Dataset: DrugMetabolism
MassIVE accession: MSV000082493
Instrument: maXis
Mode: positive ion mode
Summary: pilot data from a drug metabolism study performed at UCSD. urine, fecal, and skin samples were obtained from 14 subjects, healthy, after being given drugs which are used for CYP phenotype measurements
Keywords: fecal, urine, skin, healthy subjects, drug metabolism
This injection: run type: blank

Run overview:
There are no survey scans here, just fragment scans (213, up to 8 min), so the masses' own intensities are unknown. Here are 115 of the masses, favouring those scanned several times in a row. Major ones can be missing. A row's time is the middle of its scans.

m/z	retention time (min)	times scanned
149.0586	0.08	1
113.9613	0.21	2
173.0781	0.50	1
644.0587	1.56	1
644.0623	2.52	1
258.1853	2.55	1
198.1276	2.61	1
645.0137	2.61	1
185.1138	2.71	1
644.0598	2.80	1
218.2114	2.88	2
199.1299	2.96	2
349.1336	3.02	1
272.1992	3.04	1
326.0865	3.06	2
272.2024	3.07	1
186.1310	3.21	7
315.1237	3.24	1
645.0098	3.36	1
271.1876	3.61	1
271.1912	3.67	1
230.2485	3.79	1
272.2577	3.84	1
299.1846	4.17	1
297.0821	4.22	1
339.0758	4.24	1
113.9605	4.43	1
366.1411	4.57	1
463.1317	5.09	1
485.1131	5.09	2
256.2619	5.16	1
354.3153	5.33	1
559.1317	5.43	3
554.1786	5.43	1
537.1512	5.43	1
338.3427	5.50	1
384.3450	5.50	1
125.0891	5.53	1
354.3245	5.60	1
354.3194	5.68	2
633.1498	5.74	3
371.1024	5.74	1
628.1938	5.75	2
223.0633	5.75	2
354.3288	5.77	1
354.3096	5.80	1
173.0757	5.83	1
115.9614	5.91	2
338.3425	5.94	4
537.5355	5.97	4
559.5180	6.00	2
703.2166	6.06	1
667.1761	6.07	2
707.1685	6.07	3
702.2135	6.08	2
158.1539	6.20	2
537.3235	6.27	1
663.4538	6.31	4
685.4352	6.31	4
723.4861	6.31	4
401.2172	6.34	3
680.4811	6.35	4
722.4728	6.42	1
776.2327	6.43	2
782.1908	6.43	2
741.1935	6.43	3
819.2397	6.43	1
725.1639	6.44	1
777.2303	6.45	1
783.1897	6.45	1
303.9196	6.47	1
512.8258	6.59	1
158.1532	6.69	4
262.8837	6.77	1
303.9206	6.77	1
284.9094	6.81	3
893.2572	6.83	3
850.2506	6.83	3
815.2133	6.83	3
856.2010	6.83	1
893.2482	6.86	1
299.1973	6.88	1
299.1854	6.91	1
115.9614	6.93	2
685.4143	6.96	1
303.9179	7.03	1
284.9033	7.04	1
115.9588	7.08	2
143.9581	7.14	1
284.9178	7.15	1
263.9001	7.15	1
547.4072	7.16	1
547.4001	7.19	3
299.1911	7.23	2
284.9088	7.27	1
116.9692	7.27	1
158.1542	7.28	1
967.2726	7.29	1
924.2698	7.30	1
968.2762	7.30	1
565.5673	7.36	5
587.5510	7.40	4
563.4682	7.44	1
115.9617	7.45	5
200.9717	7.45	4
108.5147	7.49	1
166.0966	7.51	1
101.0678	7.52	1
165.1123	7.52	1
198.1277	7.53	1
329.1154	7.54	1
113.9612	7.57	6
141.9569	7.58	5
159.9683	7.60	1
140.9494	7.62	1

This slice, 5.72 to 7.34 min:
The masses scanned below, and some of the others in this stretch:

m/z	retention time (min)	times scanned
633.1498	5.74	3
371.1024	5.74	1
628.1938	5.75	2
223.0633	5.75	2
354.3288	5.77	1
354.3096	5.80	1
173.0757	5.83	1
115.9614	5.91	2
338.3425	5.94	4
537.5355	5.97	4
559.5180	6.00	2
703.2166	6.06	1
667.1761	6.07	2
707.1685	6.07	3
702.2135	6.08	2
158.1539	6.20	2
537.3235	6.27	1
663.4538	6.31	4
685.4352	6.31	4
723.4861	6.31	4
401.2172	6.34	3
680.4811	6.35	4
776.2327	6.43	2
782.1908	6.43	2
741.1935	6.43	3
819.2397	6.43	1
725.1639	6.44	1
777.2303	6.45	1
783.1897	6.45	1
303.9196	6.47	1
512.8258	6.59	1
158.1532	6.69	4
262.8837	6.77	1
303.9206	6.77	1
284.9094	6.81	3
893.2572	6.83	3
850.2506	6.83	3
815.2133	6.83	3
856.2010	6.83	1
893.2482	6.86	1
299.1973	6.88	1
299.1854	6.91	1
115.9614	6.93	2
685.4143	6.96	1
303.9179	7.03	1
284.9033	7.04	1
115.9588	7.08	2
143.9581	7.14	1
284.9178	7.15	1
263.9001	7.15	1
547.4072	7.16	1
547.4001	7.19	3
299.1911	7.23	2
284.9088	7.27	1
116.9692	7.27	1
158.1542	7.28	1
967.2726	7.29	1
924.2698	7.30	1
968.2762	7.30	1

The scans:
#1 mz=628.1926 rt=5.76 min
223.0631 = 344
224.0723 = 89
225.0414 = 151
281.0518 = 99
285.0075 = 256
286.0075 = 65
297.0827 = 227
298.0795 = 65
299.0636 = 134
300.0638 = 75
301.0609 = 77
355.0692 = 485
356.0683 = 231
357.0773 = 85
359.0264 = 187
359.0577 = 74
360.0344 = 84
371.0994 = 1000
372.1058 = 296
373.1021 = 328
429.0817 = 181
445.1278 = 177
Likely siloxane background ion. Estimated probability 0.95.

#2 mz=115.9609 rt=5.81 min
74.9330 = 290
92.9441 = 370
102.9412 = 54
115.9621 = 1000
Likely inorganic or metal-containing ion. Estimated probability 0.80.

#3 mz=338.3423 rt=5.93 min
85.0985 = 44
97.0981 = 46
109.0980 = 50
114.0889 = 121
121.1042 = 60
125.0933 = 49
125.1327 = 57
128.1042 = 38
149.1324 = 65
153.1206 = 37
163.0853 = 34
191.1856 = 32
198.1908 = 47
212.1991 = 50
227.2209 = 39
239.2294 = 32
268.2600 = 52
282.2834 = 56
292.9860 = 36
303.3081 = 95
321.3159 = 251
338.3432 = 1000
C22H44NO+; most likely C22H43NO as [M+H]+. No structure assigned.

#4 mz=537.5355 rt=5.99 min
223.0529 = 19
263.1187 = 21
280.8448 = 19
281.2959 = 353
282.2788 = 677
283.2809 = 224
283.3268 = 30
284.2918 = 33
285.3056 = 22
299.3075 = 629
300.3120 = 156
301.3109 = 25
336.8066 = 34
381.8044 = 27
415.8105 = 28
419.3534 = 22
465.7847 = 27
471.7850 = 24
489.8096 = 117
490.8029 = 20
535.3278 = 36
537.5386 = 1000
Tentatively N-[2-(hexadecanoylamino)ethyl]hexadecanamide, CCCCCCCCCCCCCCCC(=O)NCCNC(=O)CCCCCCCCCCCCCCC or a related isomer (C34H68N2O2, [M+H]+). Estimated probability 0.64.
Peaks:
  281.2959 C18H37N2+
  282.2788 C18H36NO+
  284.2918 C18H38NO+
  299.3075 C18H39N2O+
  537.5386 precursor

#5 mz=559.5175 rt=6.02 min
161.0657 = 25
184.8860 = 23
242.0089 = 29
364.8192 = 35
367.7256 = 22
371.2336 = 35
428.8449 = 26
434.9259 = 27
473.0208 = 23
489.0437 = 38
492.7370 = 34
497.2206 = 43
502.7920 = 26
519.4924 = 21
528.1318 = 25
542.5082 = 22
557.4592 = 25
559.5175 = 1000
Comes out with scan 4, and the two masses fit one molecule, C34H68N2O2, as [M+H]+ there and [M+Na]+ here. The ion is then C34H68N2NaO2+.

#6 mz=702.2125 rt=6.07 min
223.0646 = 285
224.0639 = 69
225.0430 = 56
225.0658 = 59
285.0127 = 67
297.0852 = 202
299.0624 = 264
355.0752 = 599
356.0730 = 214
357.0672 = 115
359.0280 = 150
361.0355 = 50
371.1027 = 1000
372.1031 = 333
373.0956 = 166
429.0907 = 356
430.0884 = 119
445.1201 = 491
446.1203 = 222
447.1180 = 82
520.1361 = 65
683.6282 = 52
Likely siloxane background ion. Estimated probability 0.95.

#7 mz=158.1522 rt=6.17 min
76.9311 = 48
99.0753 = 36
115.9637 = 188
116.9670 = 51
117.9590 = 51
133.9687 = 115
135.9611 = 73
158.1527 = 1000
Ion formula probably C9H20NO+. A better scan would help confirm this.

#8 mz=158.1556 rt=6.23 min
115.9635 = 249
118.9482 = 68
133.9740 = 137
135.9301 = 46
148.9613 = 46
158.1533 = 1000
Ion formula probably C9H20NO+. A better scan would help confirm this.

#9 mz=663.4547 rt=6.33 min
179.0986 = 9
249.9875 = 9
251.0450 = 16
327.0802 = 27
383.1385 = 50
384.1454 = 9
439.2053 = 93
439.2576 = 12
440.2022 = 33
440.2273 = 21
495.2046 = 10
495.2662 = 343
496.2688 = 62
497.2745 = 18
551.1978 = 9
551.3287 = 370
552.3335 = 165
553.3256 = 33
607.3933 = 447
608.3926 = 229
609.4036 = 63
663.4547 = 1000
[M+H]+, C42H63O4P, CC(C)(C)c1ccc(OP(=O)(Oc2ccc(C(C)(C)C)cc2C(C)(C)C)Oc2ccc(C(C)(C)C)cc2C(C)(C)C)c(C(C)(C)C)c1, Tris(2,4-di-tert-butylphenyl)phosphate [level 2].
Peaks:
  383.1385 C22H24O4P+
  439.2053 C26H32O4P+
  495.2662 C30H40O4P+
  551.3287 C34H48O4P+
  607.3933 C38H56O4P+ loss of C4H8
  609.4036 C38H58O4P+ loss of C4H6
  663.4547 precursor

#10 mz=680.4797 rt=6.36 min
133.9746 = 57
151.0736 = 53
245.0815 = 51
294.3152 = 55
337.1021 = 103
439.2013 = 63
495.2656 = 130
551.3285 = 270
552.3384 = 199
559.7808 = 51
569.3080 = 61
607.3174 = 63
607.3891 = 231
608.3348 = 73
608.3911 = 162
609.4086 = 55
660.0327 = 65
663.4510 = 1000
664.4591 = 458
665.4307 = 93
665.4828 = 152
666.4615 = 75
Elutes with scan 9, and the two masses fit one molecule, C42H63O4P, as [M+H]+ there and [M+NH4]+ here. Likely Tris(2,4-di-tert-butylphenyl)phosphate, CC(C)(C)c1ccc(OP(=O)(Oc2ccc(C(C)(C)C)cc2C(C)(C)C)Oc2ccc(C(C)(C)C)cc2C(C)(C)C)c(C(C)(C)C)c1 (C42H63O4P, [M+NH4]+). Estimated probability 0.78.
Peaks:
  294.3152 C20H40N+
  439.2013 C26H32O4P+
  495.2656 C30H40O4P+
  551.3285 C34H48O4P+
  607.3891 C38H56O4P+ loss of C4H11N
  609.4086 C38H58O4P+ loss of C4H9N
  663.4510 C42H64O4P+ loss of NH3
Candidates for C42H63O4P [M+NH4]+, with the chance of each:
  Tris(2,4-di-tert-butylphenyl)phosphate, CC(C)(C)c1ccc(OP(=O)(Oc2ccc(C(C)(C)C)cc2C(C)(C)C)Oc2ccc(C(C)(C)C)cc2C(C)(C)C)c(C(C)(C)C)c1 (78%)
  other (22%)

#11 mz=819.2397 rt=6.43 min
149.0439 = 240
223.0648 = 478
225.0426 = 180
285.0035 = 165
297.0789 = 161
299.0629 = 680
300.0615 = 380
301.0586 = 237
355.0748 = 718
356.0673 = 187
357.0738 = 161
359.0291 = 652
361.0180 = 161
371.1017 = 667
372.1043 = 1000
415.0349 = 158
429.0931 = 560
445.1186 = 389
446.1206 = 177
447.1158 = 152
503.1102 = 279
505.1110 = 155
Likely siloxane background ion. Estimated probability 0.95.

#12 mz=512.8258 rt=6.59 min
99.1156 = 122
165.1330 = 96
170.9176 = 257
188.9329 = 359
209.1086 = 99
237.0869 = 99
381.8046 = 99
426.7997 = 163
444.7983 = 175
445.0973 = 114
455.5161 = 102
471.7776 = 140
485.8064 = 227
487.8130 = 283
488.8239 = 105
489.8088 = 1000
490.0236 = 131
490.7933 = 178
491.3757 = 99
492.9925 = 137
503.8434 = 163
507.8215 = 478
No formula scored well. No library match.

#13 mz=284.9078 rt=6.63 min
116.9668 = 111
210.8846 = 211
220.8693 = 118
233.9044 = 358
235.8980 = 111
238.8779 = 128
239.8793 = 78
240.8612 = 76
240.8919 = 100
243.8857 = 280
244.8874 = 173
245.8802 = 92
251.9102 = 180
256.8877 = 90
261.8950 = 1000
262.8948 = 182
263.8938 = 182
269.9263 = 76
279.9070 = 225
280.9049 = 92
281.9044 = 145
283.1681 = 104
Likely inorganic or metal-containing ion. Estimated probability 0.80.

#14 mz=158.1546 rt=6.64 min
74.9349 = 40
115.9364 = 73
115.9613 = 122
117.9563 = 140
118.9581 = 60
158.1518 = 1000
Likely inorganic or metal-containing ion. A better scan would help confirm this. Estimated probability 0.72.

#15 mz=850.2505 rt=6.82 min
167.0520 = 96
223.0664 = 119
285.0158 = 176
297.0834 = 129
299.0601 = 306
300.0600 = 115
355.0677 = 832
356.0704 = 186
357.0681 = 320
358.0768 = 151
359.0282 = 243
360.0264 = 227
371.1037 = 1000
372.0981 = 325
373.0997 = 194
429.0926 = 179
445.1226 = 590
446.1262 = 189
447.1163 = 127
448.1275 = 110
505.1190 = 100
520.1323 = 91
Likely siloxane background ion. A better scan would help confirm this. Estimated probability 0.93.

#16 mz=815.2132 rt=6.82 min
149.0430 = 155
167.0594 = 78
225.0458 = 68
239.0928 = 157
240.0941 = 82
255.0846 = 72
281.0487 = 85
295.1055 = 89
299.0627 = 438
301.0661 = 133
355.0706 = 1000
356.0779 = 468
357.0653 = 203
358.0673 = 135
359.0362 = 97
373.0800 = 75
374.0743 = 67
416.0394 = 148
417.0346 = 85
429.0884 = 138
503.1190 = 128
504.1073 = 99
Likely siloxane background ion. A better scan would help confirm this. Estimated probability 0.93.

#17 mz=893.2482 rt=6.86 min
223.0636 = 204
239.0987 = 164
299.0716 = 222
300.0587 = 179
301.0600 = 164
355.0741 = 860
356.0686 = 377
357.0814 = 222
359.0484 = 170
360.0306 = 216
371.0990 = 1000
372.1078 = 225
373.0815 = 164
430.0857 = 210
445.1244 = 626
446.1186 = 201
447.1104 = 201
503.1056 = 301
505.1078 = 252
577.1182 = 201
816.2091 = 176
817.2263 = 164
Likely siloxane background ion. A better scan would help confirm this. Estimated probability 0.88.

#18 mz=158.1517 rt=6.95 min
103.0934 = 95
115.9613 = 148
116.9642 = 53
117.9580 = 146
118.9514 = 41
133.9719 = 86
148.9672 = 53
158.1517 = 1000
Likely inorganic or metal-containing ion. Estimated probability 0.80.

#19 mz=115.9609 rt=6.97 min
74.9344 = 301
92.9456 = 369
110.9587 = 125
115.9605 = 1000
Likely inorganic or metal-containing ion. Estimated probability 0.80.

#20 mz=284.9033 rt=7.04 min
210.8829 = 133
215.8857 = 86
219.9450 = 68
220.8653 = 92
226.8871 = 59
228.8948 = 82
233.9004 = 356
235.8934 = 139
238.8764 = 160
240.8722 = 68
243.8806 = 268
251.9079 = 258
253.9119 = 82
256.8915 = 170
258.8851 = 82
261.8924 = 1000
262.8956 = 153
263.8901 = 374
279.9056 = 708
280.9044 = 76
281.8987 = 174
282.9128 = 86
Likely inorganic or metal-containing ion. Estimated probability 0.80.

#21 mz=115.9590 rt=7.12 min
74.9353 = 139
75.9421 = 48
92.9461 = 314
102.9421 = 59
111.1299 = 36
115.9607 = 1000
Likely inorganic or metal-containing ion. Estimated probability 0.80.

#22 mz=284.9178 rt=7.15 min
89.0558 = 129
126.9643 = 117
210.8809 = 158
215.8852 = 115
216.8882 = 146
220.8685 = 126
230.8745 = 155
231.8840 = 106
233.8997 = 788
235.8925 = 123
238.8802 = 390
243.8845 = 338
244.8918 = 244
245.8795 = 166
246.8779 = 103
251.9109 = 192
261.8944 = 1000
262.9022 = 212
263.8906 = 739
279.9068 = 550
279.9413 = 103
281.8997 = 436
Likely inorganic or metal-containing ion. A better scan would help confirm this. Estimated probability 0.68.

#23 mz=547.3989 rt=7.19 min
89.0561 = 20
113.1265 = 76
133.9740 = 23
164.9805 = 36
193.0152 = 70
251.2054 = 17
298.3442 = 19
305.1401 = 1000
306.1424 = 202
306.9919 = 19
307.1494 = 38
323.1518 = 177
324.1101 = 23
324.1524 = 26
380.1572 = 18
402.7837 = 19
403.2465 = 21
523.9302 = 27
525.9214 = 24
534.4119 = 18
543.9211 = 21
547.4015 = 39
Tentatively Tris(2-ethylhexyl)trimellitate, CCCCC(CC)COC(=O)c1ccc(C(=O)OCC(CC)CCCC)c(C(=O)OCC(CC)CCCC)c1 or a related isomer (C33H54O6, [M+H]+). A better scan would help confirm this. Estimated probability 0.50.
Peaks:
  305.1401 C17H21O5+
  547.4015 precursor
Candidates for C33H54O6 [M+H]+, with the chance of each:
  Tris(2-ethylhexyl)trimellitate, CCCCC(CC)COC(=O)c1ccc(C(=O)OCC(CC)CCCC)c(C(=O)OCC(CC)CCCC)c1 (37%)
  trioctyl benzene-1,2,4-tricarboxylate, CCCCCCCCOC(=O)c1ccc(C(=O)OCCCCCCCC)c(C(=O)OCCCCCCCC)c1 (19%)
  trioctan-2-yl benzene-1,2,4-tricarboxylate, CCCCCCC(C)OC(=O)c1ccc(C(=O)OC(C)CCCCCC)c(C(=O)OC(C)CCCCCC)c1 (4%)
  tris(2-methylheptyl) benzene-1,2,4-tricarboxylate, CCCCCC(C)COC(=O)c1ccc(C(=O)OCC(C)CCCCC)c(C(=O)OCC(C)CCCCC)c1 (3%)
  other (37%)

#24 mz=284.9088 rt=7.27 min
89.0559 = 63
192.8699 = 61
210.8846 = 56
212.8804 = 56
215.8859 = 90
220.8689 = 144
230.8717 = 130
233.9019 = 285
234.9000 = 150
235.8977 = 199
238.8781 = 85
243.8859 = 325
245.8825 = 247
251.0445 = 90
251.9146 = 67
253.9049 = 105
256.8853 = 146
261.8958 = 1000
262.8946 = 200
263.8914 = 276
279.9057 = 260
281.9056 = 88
Likely inorganic or metal-containing ion. Estimated probability 0.80.

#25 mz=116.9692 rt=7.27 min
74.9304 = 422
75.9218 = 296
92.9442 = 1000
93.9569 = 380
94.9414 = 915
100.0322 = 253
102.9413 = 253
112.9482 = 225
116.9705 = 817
Likely inorganic or metal-containing ion. A better scan would help confirm this. Estimated probability 0.72.

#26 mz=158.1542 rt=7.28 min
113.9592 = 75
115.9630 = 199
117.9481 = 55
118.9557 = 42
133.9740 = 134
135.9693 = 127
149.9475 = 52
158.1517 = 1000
Ion formula probably C9H20NO+. A better scan would help confirm this.

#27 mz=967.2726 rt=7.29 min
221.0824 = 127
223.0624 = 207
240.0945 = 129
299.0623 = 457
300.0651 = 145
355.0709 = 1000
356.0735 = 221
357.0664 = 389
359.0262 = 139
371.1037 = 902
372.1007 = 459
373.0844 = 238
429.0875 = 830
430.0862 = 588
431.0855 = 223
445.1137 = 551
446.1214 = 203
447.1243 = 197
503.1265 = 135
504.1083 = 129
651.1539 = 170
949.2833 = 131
Likely siloxane background ion. A better scan would help confirm this. Estimated probability 0.93.

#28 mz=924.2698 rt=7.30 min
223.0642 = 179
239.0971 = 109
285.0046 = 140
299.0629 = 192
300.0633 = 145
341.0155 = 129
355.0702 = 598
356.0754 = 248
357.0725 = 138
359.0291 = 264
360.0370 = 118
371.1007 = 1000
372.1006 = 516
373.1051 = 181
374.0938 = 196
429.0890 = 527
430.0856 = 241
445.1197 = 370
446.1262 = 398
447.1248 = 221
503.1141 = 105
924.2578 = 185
Likely siloxane background ion. A better scan would help confirm this. Estimated probability 0.93.

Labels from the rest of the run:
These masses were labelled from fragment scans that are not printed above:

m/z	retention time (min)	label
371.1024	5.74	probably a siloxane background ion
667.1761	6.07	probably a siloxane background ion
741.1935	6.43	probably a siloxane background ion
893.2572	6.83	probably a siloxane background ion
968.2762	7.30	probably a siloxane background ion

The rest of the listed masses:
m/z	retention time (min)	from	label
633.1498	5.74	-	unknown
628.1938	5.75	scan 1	probably a siloxane background ion
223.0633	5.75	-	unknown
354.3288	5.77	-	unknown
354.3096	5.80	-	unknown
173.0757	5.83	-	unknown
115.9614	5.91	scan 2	probably an inorganic or metal-containing ion
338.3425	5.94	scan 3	probably C22H43NO [M+H]+
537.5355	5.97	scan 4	tentatively N-[2-(hexadecanoylamino)ethyl]hexadecanamide or an isomer, C34H68N2O2 [M+H]+, usually a lab contaminant
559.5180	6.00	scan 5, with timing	probably [M+Na]+ of the molecule that gives 537.5355 (tentatively N-[2-(hexadecanoylamino)ethyl]hexadecanamide or an isomer), usually a lab contaminant
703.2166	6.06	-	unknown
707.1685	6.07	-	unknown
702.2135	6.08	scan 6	probably a siloxane background ion
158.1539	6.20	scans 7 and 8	tentatively C9H20NO+
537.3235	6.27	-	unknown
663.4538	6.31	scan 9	putatively Tris(2,4-di-tert-butylphenyl)phosphate, C42H63O4P [M+H]+, usually a lab contaminant
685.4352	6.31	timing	probably [M+Na]+ of the molecule that gives 663.4538 (putatively Tris(2,4-di-tert-butylphenyl)phosphate), usually a lab contaminant
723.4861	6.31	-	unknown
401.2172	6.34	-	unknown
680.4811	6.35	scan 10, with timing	probably [M+NH4]+ of the molecule that gives 663.4538 (putatively Tris(2,4-di-tert-butylphenyl)phosphate), usually a lab contaminant
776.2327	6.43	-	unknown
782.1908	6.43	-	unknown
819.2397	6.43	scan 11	probably a siloxane background ion
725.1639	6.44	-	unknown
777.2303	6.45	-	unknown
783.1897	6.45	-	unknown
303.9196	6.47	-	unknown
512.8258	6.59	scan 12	unknown
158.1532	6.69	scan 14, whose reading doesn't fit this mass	unknown
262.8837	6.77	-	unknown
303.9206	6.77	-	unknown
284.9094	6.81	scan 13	probably an inorganic or metal-containing ion
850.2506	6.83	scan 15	probably a siloxane background ion
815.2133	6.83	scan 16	probably a siloxane background ion
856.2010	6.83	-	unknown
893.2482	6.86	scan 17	probably a siloxane background ion
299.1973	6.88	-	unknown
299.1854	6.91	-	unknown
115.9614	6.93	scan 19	probably an inorganic or metal-containing ion
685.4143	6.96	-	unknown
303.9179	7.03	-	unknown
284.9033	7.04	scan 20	probably an inorganic or metal-containing ion
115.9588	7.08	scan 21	probably an inorganic or metal-containing ion
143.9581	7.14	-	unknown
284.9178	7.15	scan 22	probably an inorganic or metal-containing ion
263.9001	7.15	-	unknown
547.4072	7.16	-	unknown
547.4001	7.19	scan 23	tentatively Tris(2-ethylhexyl)trimellitate or an isomer, C33H54O6 [M+H]+, usually a lab contaminant
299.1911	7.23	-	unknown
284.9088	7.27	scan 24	probably an inorganic or metal-containing ion
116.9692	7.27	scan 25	probably an inorganic or metal-containing ion
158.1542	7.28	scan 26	tentatively C9H20NO+
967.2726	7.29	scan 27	probably a siloxane background ion
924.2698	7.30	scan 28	probably a siloxane background ion

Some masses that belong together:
- At 5.97 min, 2 masses probably come from one molecule, tentatively N-[2-(hexadecanoylamino)ethyl]hexadecanamide or an isomer (C34H68N2O2), usually a lab contaminant: 537.5355 [M+H]+ and 559.5180 [M+Na]+.
- At 6.31 min, 3 masses probably come from one molecule, putatively Tris(2,4-di-tert-butylphenyl)phosphate (C42H63O4P), usually a lab contaminant: 663.4538 [M+H]+, 685.4352 [M+Na]+ and 680.4811 [M+NH4]+.